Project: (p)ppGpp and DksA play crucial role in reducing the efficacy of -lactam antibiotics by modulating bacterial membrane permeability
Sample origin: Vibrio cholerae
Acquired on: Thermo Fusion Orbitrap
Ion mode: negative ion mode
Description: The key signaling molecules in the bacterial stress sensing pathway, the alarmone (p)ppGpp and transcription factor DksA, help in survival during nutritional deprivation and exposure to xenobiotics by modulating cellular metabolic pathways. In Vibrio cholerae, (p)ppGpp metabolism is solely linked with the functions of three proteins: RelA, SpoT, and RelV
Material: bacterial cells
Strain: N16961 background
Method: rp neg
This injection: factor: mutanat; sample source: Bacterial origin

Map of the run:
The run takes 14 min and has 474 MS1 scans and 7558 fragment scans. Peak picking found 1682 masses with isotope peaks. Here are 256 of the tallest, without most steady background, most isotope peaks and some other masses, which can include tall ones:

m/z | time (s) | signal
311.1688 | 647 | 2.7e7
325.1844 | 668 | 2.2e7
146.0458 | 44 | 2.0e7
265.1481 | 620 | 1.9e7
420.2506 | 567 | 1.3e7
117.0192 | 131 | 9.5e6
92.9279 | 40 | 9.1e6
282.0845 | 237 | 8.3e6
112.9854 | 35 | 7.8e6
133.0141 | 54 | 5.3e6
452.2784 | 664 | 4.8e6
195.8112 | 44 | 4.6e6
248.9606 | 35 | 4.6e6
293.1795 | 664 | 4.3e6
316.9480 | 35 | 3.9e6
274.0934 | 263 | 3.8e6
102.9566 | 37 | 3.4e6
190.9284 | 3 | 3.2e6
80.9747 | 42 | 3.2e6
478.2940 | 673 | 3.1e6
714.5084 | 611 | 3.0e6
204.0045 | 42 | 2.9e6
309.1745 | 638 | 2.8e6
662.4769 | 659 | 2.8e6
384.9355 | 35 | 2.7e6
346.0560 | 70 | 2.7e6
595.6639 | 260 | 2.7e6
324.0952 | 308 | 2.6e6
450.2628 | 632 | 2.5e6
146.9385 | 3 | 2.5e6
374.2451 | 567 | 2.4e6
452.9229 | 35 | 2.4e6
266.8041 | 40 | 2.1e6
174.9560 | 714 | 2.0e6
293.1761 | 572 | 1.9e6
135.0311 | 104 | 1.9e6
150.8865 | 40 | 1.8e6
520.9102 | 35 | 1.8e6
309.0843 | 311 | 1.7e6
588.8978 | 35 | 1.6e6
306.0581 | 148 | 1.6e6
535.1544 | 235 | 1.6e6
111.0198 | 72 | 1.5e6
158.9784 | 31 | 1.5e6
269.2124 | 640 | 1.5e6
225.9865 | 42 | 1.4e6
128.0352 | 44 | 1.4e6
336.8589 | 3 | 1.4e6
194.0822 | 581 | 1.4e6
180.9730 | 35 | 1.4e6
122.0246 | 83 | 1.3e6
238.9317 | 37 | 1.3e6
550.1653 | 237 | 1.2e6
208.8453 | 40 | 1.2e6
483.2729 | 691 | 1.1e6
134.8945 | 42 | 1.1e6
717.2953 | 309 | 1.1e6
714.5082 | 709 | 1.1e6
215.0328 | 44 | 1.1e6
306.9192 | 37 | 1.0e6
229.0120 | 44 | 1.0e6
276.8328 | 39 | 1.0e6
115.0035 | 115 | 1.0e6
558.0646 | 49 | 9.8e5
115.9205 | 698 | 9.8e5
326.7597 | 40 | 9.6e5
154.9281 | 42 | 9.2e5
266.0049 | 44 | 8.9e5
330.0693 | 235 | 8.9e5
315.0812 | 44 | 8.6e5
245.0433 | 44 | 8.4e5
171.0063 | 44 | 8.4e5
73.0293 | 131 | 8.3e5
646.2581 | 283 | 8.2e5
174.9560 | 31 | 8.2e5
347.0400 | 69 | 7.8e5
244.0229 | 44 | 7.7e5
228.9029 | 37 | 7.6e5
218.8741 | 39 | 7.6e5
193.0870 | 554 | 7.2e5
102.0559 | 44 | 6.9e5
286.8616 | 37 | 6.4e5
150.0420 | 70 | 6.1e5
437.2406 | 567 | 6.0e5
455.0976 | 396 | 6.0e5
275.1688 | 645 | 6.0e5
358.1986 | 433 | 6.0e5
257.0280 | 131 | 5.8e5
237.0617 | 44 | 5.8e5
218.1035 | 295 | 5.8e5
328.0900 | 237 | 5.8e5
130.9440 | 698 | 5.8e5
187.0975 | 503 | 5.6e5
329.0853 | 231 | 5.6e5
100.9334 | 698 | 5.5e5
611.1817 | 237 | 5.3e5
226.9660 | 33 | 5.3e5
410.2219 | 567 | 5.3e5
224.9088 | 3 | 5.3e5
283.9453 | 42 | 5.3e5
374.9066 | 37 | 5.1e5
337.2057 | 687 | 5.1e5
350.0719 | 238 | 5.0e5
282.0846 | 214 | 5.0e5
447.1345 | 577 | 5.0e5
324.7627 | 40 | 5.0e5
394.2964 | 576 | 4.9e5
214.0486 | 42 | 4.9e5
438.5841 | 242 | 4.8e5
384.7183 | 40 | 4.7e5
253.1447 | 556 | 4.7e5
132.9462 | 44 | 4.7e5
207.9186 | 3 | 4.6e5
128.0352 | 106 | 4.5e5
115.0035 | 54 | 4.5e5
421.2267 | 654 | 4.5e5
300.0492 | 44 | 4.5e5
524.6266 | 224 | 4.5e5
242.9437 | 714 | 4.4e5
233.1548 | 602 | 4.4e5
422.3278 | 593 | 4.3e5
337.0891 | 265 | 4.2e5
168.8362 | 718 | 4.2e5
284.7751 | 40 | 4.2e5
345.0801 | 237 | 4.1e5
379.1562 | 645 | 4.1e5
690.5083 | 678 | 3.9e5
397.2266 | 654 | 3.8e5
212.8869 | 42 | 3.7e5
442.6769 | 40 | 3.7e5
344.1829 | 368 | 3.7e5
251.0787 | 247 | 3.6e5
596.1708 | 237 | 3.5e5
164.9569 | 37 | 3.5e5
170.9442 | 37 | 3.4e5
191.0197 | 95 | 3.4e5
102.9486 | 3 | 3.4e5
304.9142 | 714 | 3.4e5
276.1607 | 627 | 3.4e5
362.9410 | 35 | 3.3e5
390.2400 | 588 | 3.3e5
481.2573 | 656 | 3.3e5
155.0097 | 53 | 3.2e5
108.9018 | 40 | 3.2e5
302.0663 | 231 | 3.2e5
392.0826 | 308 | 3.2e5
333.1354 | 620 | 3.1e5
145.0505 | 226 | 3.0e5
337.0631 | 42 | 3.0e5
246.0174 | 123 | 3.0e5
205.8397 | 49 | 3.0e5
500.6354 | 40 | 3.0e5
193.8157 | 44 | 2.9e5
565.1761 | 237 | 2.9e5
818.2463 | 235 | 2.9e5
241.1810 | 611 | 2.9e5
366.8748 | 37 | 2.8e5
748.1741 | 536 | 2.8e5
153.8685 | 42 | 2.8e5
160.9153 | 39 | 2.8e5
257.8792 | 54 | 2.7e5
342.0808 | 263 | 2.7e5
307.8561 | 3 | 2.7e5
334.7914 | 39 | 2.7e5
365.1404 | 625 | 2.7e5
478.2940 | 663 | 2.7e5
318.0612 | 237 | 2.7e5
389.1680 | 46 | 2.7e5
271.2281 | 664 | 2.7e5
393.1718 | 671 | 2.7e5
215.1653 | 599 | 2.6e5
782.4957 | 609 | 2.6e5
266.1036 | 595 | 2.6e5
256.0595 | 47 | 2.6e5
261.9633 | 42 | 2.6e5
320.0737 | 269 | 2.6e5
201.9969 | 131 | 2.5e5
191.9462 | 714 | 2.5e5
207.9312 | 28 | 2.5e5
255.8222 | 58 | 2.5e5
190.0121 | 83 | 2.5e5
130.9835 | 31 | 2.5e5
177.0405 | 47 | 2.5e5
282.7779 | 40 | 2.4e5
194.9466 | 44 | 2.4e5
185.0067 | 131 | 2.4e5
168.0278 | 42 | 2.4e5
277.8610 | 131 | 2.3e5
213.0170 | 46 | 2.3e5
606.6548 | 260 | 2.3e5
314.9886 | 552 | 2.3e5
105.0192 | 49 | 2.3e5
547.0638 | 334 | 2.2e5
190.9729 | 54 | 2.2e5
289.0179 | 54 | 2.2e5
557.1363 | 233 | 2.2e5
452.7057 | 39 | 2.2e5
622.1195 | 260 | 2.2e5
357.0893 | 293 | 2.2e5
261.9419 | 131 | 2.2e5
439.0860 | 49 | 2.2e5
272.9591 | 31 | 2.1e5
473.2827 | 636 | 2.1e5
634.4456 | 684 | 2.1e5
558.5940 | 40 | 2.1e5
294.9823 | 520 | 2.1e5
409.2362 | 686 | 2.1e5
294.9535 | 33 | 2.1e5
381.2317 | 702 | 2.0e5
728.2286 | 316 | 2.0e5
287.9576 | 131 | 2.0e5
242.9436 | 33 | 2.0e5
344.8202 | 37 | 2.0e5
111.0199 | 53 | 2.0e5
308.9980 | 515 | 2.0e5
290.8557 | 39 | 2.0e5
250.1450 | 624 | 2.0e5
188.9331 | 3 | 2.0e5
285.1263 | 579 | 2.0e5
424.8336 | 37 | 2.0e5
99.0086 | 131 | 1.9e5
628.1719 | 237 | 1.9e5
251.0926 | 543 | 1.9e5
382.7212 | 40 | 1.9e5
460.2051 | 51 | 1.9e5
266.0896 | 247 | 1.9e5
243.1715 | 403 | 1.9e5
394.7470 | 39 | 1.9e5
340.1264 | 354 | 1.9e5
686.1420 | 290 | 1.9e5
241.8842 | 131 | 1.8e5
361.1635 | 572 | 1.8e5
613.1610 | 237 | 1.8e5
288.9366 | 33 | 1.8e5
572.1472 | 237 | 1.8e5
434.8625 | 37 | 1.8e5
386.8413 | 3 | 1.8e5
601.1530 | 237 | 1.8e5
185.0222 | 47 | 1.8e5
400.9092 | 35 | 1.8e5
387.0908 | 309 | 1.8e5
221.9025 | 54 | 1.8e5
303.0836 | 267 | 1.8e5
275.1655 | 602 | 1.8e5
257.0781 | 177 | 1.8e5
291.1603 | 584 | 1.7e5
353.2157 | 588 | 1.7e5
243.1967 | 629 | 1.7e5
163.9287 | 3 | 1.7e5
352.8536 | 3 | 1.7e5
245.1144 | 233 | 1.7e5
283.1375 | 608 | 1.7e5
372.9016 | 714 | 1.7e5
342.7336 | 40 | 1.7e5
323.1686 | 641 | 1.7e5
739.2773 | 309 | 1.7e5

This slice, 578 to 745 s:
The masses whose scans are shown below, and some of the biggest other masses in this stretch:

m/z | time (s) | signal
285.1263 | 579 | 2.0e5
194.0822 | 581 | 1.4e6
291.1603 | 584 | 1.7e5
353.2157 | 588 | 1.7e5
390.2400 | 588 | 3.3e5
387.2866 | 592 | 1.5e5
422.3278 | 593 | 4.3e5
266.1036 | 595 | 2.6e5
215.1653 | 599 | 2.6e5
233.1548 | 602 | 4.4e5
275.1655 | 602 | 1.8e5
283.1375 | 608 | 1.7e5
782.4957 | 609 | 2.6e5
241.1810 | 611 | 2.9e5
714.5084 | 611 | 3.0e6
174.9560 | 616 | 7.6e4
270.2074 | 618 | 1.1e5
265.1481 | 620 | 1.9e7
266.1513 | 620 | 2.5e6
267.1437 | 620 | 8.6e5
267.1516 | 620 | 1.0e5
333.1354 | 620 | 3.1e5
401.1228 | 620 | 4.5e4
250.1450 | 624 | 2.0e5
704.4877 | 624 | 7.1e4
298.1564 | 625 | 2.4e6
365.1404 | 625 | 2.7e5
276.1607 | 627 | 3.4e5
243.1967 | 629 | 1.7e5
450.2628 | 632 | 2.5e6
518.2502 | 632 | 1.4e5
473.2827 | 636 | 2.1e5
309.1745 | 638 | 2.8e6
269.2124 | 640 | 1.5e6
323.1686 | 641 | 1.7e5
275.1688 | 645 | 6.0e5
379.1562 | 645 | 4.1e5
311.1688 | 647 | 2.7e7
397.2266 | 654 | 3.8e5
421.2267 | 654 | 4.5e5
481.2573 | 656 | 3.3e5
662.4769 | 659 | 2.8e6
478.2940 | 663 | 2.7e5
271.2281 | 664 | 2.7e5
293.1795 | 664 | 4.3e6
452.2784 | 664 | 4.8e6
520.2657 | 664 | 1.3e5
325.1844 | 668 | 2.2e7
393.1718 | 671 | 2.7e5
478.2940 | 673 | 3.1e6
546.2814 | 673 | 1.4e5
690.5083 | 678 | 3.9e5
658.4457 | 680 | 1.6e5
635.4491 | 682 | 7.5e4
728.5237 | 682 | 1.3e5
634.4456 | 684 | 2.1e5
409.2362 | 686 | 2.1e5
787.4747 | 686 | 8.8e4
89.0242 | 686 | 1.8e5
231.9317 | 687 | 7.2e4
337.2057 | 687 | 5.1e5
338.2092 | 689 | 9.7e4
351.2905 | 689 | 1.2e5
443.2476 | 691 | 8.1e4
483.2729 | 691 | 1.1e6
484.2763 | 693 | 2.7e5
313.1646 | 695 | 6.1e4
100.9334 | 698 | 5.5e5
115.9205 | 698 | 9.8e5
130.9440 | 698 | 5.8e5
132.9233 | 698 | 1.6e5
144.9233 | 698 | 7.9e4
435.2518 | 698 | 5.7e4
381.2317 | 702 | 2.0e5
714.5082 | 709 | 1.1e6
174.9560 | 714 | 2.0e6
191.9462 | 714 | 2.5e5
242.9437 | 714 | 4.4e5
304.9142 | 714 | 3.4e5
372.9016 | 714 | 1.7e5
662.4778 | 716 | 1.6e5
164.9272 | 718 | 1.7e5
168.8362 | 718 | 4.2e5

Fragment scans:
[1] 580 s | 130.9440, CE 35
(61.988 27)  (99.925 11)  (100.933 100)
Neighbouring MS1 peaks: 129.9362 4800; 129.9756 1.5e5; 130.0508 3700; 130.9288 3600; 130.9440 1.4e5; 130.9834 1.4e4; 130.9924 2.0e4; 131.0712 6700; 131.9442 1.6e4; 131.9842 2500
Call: Likely inorganic or metal-containing ion. (p = 0.80)

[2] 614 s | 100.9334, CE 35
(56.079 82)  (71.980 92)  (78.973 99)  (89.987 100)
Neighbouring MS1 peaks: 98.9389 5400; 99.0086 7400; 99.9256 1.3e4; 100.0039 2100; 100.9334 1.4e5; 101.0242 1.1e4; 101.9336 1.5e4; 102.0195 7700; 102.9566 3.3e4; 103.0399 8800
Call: Likely inorganic or metal-containing ion. (p = 0.65)

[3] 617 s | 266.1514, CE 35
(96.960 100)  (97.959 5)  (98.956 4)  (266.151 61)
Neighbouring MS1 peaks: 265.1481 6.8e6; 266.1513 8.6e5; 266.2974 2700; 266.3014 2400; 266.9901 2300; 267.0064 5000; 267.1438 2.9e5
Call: Likely Dodecyl sulfate, CCCCCCCCCCCCOS(=O)(=O)O or a close isomer (C12H26O4S, [M-H]-). (p = 0.74) Likely class: Organic sulfuric acids and derivatives. What was isolated is the M+1 isotope of that ion.

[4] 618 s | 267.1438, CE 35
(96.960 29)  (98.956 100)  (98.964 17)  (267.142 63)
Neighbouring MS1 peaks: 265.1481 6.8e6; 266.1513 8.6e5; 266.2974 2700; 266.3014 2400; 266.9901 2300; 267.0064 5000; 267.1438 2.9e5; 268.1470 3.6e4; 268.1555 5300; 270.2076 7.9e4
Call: Likely inorganic or metal-containing ion. (p = 0.80)

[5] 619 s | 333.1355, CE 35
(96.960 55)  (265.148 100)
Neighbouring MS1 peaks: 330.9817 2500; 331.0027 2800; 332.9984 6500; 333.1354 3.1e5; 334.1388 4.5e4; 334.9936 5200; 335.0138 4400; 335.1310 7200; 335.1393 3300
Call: Likely Dodecyl sulfate, CCCCCCCCCCCCOS(=O)(=O)O or a close isomer (C12H26O4S, [M-H+HCOONa]-). (p = 0.74). Likely class: Organic sulfuric acids and derivatives. This ion alone may not settle the call.
Peak formulas, by exact mass: 96.960 HO4S-; 265.148 C12H25O4S- loss of CHNaO2

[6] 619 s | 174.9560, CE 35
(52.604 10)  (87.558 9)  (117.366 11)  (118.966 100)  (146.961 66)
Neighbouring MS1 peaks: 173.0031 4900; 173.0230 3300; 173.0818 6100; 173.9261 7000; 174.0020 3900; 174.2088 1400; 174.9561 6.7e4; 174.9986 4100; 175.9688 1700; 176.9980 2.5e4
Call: Likely calcium adduct ion: CaC3H3O6-. (p = 0.89)

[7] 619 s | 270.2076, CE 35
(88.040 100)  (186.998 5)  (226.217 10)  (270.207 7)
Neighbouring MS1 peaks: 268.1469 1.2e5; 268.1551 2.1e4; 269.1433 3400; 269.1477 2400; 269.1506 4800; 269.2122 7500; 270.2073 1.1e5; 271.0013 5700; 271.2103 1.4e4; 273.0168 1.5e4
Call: C15H28NO3-; most likely C15H29NO3 as [M-H]-. No structure assigned. (p = 0.76). Likely class: Carboxylic acids and derivatives.
Peak formulas, by exact mass: 88.040 C3H6NO2- loss of C12H22O; 226.217 C14H28NO- loss of CO2; 270.207 C15H28NO3- precursor
Structure candidates for C15H29NO3 [M-H]-, most likely first: N-Dodecanoyl-N-methylglycine, CCCCCCCCCCCC(=O)N(C)CC(=O)O (14%); 2-(dodecanoylamino)propanoic acid, CCCCCCCCCCCC(=O)NC(C)C(=O)O (13%); something else (73%)

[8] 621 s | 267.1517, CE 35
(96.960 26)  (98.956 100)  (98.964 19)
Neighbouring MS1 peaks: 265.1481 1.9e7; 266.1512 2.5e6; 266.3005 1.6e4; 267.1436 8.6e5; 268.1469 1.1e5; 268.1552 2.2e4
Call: Likely inorganic or metal-containing ion. (p = 0.80) The spectrum may be mixed.

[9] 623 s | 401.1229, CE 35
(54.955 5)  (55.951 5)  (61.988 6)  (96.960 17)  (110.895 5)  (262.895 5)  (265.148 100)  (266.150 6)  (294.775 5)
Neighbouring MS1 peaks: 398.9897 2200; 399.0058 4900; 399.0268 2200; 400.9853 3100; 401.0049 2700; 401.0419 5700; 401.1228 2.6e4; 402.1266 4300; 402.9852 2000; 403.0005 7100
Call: Candidate ion formulas, none certain: C13H25N2O10S- 0.21.

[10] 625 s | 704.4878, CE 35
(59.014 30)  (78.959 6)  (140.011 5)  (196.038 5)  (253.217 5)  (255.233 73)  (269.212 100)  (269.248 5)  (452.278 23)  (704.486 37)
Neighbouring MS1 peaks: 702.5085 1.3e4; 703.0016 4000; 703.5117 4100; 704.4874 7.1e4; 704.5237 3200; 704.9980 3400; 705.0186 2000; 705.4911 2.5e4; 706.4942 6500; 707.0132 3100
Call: Tentatively the lipid PE 32:1;O (C37H72NO9P, [M-H]-). (p = 0.62).
Peak formulas, by exact mass: 59.014 C2H3O2-; 78.959 O3P-; 140.011 C2H7NO4P-; 196.038 C5H11NO5P-; 253.217 C16H29O2-; 255.233 C16H31O2-; 269.212 C16H29O3-; 269.248 C17H33O2-; 452.278 C21H43NO7P-; 704.486 C37H71NO9P- precursor

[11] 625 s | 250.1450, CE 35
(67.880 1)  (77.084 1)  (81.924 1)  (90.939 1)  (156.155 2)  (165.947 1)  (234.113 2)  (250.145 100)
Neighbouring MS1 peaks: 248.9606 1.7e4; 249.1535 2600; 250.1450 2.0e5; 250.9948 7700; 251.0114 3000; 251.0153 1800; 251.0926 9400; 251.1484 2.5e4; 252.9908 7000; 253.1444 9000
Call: Ion formula probably C14H20NO3-. This scan alone may not settle the call.

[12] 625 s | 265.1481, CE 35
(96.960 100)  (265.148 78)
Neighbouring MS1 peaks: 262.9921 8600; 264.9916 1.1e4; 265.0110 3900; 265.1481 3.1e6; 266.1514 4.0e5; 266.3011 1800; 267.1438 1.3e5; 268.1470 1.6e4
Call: Appears at about the same time as scan 5, and the two masses fit one molecule, C12H26O4S, as [M-H+HCOONa]- there and [M-H]- here. [M-H]- of C12H26O4S: Dodecyl sulfate, CCCCCCCCCCCCOS(=O)(=O)O, or an isomer much like it. (p = 0.91). Likely class: Organic sulfuric acids and derivatives.
Peak formulas, by exact mass: 96.960 HO4S- loss of C12H24; 265.148 C12H25O4S- precursor

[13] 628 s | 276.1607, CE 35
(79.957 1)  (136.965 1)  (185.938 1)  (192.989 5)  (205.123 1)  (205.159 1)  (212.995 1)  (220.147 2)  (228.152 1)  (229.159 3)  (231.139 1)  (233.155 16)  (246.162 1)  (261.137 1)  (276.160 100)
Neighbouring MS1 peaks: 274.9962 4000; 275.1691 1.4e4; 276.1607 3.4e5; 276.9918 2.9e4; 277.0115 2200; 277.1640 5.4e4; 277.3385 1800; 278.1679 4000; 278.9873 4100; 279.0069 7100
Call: Likely 2,6-ditert-butyl-4-[(E)-2-nitroethenyl]phenol, CC(C)(C)c1cc(C=C[N+](=O)[O-])cc(C(C)(C)C)c1O (C16H23NO3, [M-H]-). (p = 0.73). Likely class: Benzene and substituted derivatives.
Peak formulas, by exact mass: 205.123 C13H17O2- loss of C3H5NO; 205.159 C14H21O- loss of C2HNO2; 220.147 C14H20O2-•; 231.139 C15H19O2- loss of CH3NO; 233.155 C15H21O2- loss of HNCO; 276.160 C16H22NO3- precursor
Structure candidates for C16H23NO3 [M-H]-, most likely first: 2,6-ditert-butyl-4-[(E)-2-nitroethenyl]phenol, CC(C)(C)c1cc(C=C[N+](=O)[O-])cc(C(C)(C)C)c1O (73%); something else (27%)

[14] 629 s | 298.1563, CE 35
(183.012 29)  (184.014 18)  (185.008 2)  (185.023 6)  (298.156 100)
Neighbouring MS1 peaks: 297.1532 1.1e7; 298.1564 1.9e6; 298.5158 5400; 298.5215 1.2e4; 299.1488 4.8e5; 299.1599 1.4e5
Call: C16H25O3S-; most likely C16H26O3S as [M-H]-. No structure assigned. (p = 0.93) Likely class: Benzene and substituted derivatives. What was isolated is the M+1 isotope of that ion.

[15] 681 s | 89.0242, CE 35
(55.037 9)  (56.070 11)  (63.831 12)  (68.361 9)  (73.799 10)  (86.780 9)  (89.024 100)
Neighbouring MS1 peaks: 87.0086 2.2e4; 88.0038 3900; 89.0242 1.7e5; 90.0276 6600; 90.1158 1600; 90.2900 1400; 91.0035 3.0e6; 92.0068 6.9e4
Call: Ion formula probably C3H5O3-. Possibly formed in the source.

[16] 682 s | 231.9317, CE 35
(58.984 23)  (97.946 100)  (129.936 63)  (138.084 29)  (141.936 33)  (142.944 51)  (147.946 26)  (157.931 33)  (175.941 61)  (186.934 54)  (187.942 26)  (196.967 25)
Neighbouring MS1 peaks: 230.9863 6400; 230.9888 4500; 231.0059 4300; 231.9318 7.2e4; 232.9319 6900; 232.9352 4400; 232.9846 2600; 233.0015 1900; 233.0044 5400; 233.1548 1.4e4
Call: Likely inorganic or metal-containing ion. (p = 0.80)

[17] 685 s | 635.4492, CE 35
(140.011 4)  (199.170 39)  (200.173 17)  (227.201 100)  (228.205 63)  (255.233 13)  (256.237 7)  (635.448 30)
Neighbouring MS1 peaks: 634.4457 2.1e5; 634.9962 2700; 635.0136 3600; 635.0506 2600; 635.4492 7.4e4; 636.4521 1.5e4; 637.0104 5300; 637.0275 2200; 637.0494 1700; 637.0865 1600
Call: [M-H]- of PE 28:0, C33H66NO8P. What was isolated is the M+1 isotope of that ion. (p = 0.90)

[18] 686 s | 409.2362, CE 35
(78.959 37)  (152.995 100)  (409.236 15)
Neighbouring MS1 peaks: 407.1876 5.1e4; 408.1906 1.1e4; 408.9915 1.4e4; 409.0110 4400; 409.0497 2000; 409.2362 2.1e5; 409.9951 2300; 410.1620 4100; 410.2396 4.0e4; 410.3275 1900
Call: Probably LPA 16:0, C19H39O7P, as [M-H]-. (p = 0.84).
Peak formulas, by exact mass: 78.959 O3P-; 152.995 C3H6O5P-; 409.236 C19H38O7P- precursor

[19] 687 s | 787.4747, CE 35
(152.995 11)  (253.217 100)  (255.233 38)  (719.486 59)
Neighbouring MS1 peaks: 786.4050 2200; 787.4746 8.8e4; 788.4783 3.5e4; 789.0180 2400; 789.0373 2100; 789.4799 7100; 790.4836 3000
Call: Ion formula probably C39H73NaO12P-.
Peak formulas, by exact mass: 253.217 C16H29O2-; 255.233 C16H31O2-; 719.486 C38H72O10P- loss of CHNaO2

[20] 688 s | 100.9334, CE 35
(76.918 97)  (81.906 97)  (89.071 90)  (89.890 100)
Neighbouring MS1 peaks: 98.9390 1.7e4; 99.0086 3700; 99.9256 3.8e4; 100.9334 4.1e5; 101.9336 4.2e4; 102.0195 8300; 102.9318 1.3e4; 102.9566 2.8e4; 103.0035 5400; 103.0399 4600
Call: Likely inorganic or metal-containing ion. (p = 0.65)

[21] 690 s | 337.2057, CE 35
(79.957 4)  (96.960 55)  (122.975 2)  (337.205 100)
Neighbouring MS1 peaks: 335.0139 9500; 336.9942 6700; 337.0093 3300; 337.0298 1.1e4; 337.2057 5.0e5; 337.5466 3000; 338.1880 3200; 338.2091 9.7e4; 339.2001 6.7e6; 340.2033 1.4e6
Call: Likely 2-tetradecoxyethyl hydrogen sulfate, CCCCCCCCCCCCCCOCCOS(=O)(=O)O or a close isomer (C16H34O5S, [M-H]-). (p = 0.79). Likely class: Organic sulfuric acids and derivatives.
Peak formulas, by exact mass: 96.960 HO4S-; 122.975 C2H3O4S-; 337.205 C16H33O5S- precursor

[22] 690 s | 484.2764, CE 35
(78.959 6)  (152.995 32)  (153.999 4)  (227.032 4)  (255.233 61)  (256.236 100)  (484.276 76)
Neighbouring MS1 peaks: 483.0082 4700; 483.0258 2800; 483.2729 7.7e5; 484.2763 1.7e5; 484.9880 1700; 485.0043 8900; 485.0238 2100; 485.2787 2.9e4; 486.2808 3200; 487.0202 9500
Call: Composition C22H44O9P-; not identified further. What was isolated is the M+1 isotope of that ion.

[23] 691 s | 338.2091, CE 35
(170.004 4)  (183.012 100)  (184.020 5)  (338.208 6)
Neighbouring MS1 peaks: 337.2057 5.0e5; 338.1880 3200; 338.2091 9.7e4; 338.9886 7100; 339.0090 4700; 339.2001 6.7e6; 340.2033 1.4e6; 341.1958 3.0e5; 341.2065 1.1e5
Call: Composition C16H33O5S-; not identified further. What was isolated is the M+1 isotope of that ion.

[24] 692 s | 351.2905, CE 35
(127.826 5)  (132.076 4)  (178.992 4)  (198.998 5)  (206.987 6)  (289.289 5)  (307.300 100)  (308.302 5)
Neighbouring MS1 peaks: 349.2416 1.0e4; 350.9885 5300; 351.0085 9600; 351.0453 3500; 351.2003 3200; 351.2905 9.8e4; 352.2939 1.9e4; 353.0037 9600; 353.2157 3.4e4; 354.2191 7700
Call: Composition C22H39O3-; not identified further. This scan alone may not settle the call. (p = 0.96).
Peak formulas, by exact mass: 289.289 C21H37- loss of CH2O3; 307.300 C21H39O- loss of CO2

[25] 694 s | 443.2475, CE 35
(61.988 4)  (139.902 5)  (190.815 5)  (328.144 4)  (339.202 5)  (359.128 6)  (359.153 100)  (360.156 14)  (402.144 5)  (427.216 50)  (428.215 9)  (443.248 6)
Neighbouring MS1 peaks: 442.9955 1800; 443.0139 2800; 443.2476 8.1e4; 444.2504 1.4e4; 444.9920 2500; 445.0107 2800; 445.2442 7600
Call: Candidate ion formulas, none certain: C23H39O6S- 0.34.

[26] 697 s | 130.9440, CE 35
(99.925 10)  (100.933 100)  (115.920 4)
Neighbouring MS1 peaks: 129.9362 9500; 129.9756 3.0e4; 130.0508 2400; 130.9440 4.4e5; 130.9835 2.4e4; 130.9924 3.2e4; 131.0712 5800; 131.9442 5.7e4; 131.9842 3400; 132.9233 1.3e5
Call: Likely inorganic or metal-containing ion. (p = 0.80)

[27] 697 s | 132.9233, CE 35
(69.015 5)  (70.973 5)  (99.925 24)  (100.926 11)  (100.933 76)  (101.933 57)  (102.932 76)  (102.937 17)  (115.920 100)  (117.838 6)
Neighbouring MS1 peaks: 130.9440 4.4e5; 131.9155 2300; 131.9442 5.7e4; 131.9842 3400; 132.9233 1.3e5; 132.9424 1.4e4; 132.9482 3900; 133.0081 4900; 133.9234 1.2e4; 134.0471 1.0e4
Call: Likely inorganic or metal-containing ion. (p = 0.80)

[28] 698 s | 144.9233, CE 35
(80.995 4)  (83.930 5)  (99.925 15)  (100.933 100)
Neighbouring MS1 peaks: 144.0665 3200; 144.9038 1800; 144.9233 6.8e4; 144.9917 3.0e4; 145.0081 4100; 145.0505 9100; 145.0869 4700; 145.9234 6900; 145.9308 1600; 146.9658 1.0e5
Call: Likely inorganic or metal-containing ion. (p = 0.80)

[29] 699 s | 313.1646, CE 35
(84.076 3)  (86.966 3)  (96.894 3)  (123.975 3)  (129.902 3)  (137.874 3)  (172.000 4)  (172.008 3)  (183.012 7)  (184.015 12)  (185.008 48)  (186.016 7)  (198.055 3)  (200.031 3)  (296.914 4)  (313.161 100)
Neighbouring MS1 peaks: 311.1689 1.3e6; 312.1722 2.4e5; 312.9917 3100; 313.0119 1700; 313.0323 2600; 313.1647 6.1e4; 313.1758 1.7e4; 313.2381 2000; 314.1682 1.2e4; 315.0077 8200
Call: Ion formula probably C17H27O3S-. What was isolated is the M+2 isotope of that ion.

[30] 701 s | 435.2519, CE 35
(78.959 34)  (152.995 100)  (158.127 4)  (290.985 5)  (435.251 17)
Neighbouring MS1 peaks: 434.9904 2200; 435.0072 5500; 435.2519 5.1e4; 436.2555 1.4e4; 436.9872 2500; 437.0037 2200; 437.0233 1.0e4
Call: [M-H]- of LPA 18:1, C21H41O7P. This scan alone may not settle the call. (p = 0.93).
Peak formulas, by exact mass: 78.959 O3P-; 152.995 C3H6O5P-; 435.251 C21H40O7P- precursor

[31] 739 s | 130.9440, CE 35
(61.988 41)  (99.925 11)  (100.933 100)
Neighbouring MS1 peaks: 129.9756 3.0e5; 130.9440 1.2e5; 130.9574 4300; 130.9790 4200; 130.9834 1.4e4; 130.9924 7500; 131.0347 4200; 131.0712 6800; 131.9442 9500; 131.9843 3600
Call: Likely inorganic or metal-containing ion. (p = 0.80)

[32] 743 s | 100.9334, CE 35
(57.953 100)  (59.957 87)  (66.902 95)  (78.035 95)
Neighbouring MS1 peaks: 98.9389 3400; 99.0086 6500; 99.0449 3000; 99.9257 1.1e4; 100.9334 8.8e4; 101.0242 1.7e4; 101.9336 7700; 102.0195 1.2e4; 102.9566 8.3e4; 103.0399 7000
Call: Likely inorganic or metal-containing ion. (p = 0.65)

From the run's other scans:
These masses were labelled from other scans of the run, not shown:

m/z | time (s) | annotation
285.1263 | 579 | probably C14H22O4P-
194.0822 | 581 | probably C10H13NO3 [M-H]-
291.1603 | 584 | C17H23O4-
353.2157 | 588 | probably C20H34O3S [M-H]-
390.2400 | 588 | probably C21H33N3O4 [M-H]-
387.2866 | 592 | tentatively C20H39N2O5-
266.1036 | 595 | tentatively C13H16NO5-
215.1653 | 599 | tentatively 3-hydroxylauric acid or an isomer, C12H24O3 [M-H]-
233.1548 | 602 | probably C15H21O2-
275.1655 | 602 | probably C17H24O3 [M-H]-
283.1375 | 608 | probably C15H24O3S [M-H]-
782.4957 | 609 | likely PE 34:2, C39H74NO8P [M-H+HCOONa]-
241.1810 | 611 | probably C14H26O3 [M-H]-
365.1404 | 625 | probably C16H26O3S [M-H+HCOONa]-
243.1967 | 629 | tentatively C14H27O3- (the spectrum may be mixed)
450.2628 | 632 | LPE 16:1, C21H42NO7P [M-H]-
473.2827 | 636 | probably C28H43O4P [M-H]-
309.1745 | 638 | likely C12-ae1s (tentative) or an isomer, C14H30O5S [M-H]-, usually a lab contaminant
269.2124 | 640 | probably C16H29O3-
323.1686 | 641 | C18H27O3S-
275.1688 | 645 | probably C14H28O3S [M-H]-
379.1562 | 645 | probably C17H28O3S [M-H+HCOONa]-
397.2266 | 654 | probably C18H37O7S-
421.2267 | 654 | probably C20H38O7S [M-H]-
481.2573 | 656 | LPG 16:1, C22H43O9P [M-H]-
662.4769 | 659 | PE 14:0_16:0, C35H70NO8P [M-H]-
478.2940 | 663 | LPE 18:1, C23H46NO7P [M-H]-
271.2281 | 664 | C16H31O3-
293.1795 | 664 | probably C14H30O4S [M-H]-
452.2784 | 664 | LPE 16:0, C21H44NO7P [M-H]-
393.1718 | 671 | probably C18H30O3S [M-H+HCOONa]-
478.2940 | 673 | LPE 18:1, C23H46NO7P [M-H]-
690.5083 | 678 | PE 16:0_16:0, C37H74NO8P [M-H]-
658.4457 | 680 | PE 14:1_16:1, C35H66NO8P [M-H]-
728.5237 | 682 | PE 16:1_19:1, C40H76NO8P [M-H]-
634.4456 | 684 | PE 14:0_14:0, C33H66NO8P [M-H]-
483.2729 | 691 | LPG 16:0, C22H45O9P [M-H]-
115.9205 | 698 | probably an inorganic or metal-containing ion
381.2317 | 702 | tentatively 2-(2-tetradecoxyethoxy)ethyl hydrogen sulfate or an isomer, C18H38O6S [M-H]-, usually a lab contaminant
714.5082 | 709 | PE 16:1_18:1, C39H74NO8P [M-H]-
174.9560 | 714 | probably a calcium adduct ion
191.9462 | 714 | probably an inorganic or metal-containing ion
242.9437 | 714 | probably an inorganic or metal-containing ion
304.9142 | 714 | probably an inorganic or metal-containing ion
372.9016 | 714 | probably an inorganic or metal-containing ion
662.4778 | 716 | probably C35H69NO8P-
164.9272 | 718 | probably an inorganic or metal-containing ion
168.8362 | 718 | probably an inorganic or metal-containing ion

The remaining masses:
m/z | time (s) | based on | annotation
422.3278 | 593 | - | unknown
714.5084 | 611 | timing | probably [M-H]- of the molecule that gives 782.4957 (likely PE 34:2)
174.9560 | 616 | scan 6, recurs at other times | probably a calcium adduct ion (perhaps background, or a peak's tail)
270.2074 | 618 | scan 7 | probably C15H29NO3 [M-H]-
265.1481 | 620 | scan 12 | Dodecyl sulfate or an isomer, C12H26O4S [M-H]-, usually a lab contaminant
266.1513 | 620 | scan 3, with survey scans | probably an isotope peak of 265.1481
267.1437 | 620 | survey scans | probably an isotope peak of 265.1481
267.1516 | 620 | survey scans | probably an isotope peak of 265.1481
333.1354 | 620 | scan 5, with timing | probably [M-H+HCOONa]- of the molecule that gives 265.1481 (Dodecyl sulfate or an isomer), usually a lab contaminant
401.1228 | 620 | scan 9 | unknown
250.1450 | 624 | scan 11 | tentatively C14H20NO3-
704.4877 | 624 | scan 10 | tentatively PE 32:1;O, C37H72NO9P [M-H]-
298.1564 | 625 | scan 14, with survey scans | probably an isotope peak of 297.1532
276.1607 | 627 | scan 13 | likely 2,6-ditert-butyl-4-[(E)-2-nitroethenyl]phenol, C16H23NO3 [M-H]-, usually a lab contaminant
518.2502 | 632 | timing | probably [M-H+HCOONa]- of the molecule that gives 450.2628 (LPE 16:1)
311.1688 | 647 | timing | probably [M-H]- of the molecule that gives 379.1562 (C17H28O3S)
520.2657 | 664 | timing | probably [M-H+HCOONa]- of the molecule that gives 452.2784 (LPE 16:0)
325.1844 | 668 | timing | probably [M-H]- of the molecule that gives 393.1718 (C18H30O3S)
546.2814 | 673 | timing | probably [M-H+HCOONa]- of the molecule that gives 478.2940 (LPE 18:1)
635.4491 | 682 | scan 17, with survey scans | probably an isotope peak of 634.4456
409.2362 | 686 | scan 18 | likely LPA 16:0, C19H39O7P [M-H]-
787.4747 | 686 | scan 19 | tentatively C39H73NaO12P-
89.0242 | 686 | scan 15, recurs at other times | tentatively C3H5O3- (perhaps background, or a peak's tail)
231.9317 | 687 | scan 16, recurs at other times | probably an inorganic or metal-containing ion (perhaps background, or a peak's tail)
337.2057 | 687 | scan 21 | likely 2-tetradecoxyethyl hydrogen sulfate or an isomer, C16H34O5S [M-H]-, usually a lab contaminant
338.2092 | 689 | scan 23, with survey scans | probably an isotope peak of 337.2057
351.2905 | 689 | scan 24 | probably C22H39O3-
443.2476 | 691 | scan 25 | unknown
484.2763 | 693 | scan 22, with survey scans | probably an isotope peak of 483.2729
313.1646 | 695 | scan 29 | perhaps an isotope peak of C17H27O3S-
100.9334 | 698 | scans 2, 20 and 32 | probably an inorganic or metal-containing ion
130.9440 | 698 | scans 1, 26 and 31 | probably an inorganic or metal-containing ion
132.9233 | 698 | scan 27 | probably an inorganic or metal-containing ion
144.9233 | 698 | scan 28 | probably an inorganic or metal-containing ion
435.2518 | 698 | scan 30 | likely LPA 18:1, C21H41O7P [M-H]-

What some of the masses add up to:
- At 609 s, 2 masses probably come from one molecule, likely PE 34:2 (C39H74NO8P): 782.4957 [M-H+HCOONa]- and 714.5084 [M-H]-.
- At 620 s, 2 masses probably come from one molecule, Dodecyl sulfate or an isomer (C12H26O4S), usually a lab contaminant: 265.1481 [M-H]- and 333.1354 [M-H+HCOONa]-.
- At 632 s, 2 masses probably come from one molecule, LPE 16:1 (C21H42NO7P): 450.2628 [M-H]- and 518.2502 [M-H+HCOONa]-.
- At 645 s, 2 masses probably come from one molecule, C17H28O3S: 379.1562 [M-H+HCOONa]- and 311.1688 [M-H]-.
- At 664 s, 2 masses probably come from one molecule, LPE 16:0 (C21H44NO7P): 452.2784 [M-H]- and 520.2657 [M-H+HCOONa]-.
- At 671 s, 2 masses probably come from one molecule, C18H30O3S: 393.1718 [M-H+HCOONa]- and 325.1844 [M-H]-.
- At 673 s, 2 masses probably come from one molecule, LPE 18:1 (C23H46NO7P): 478.2940 [M-H]- and 546.2814 [M-H+HCOONa]-.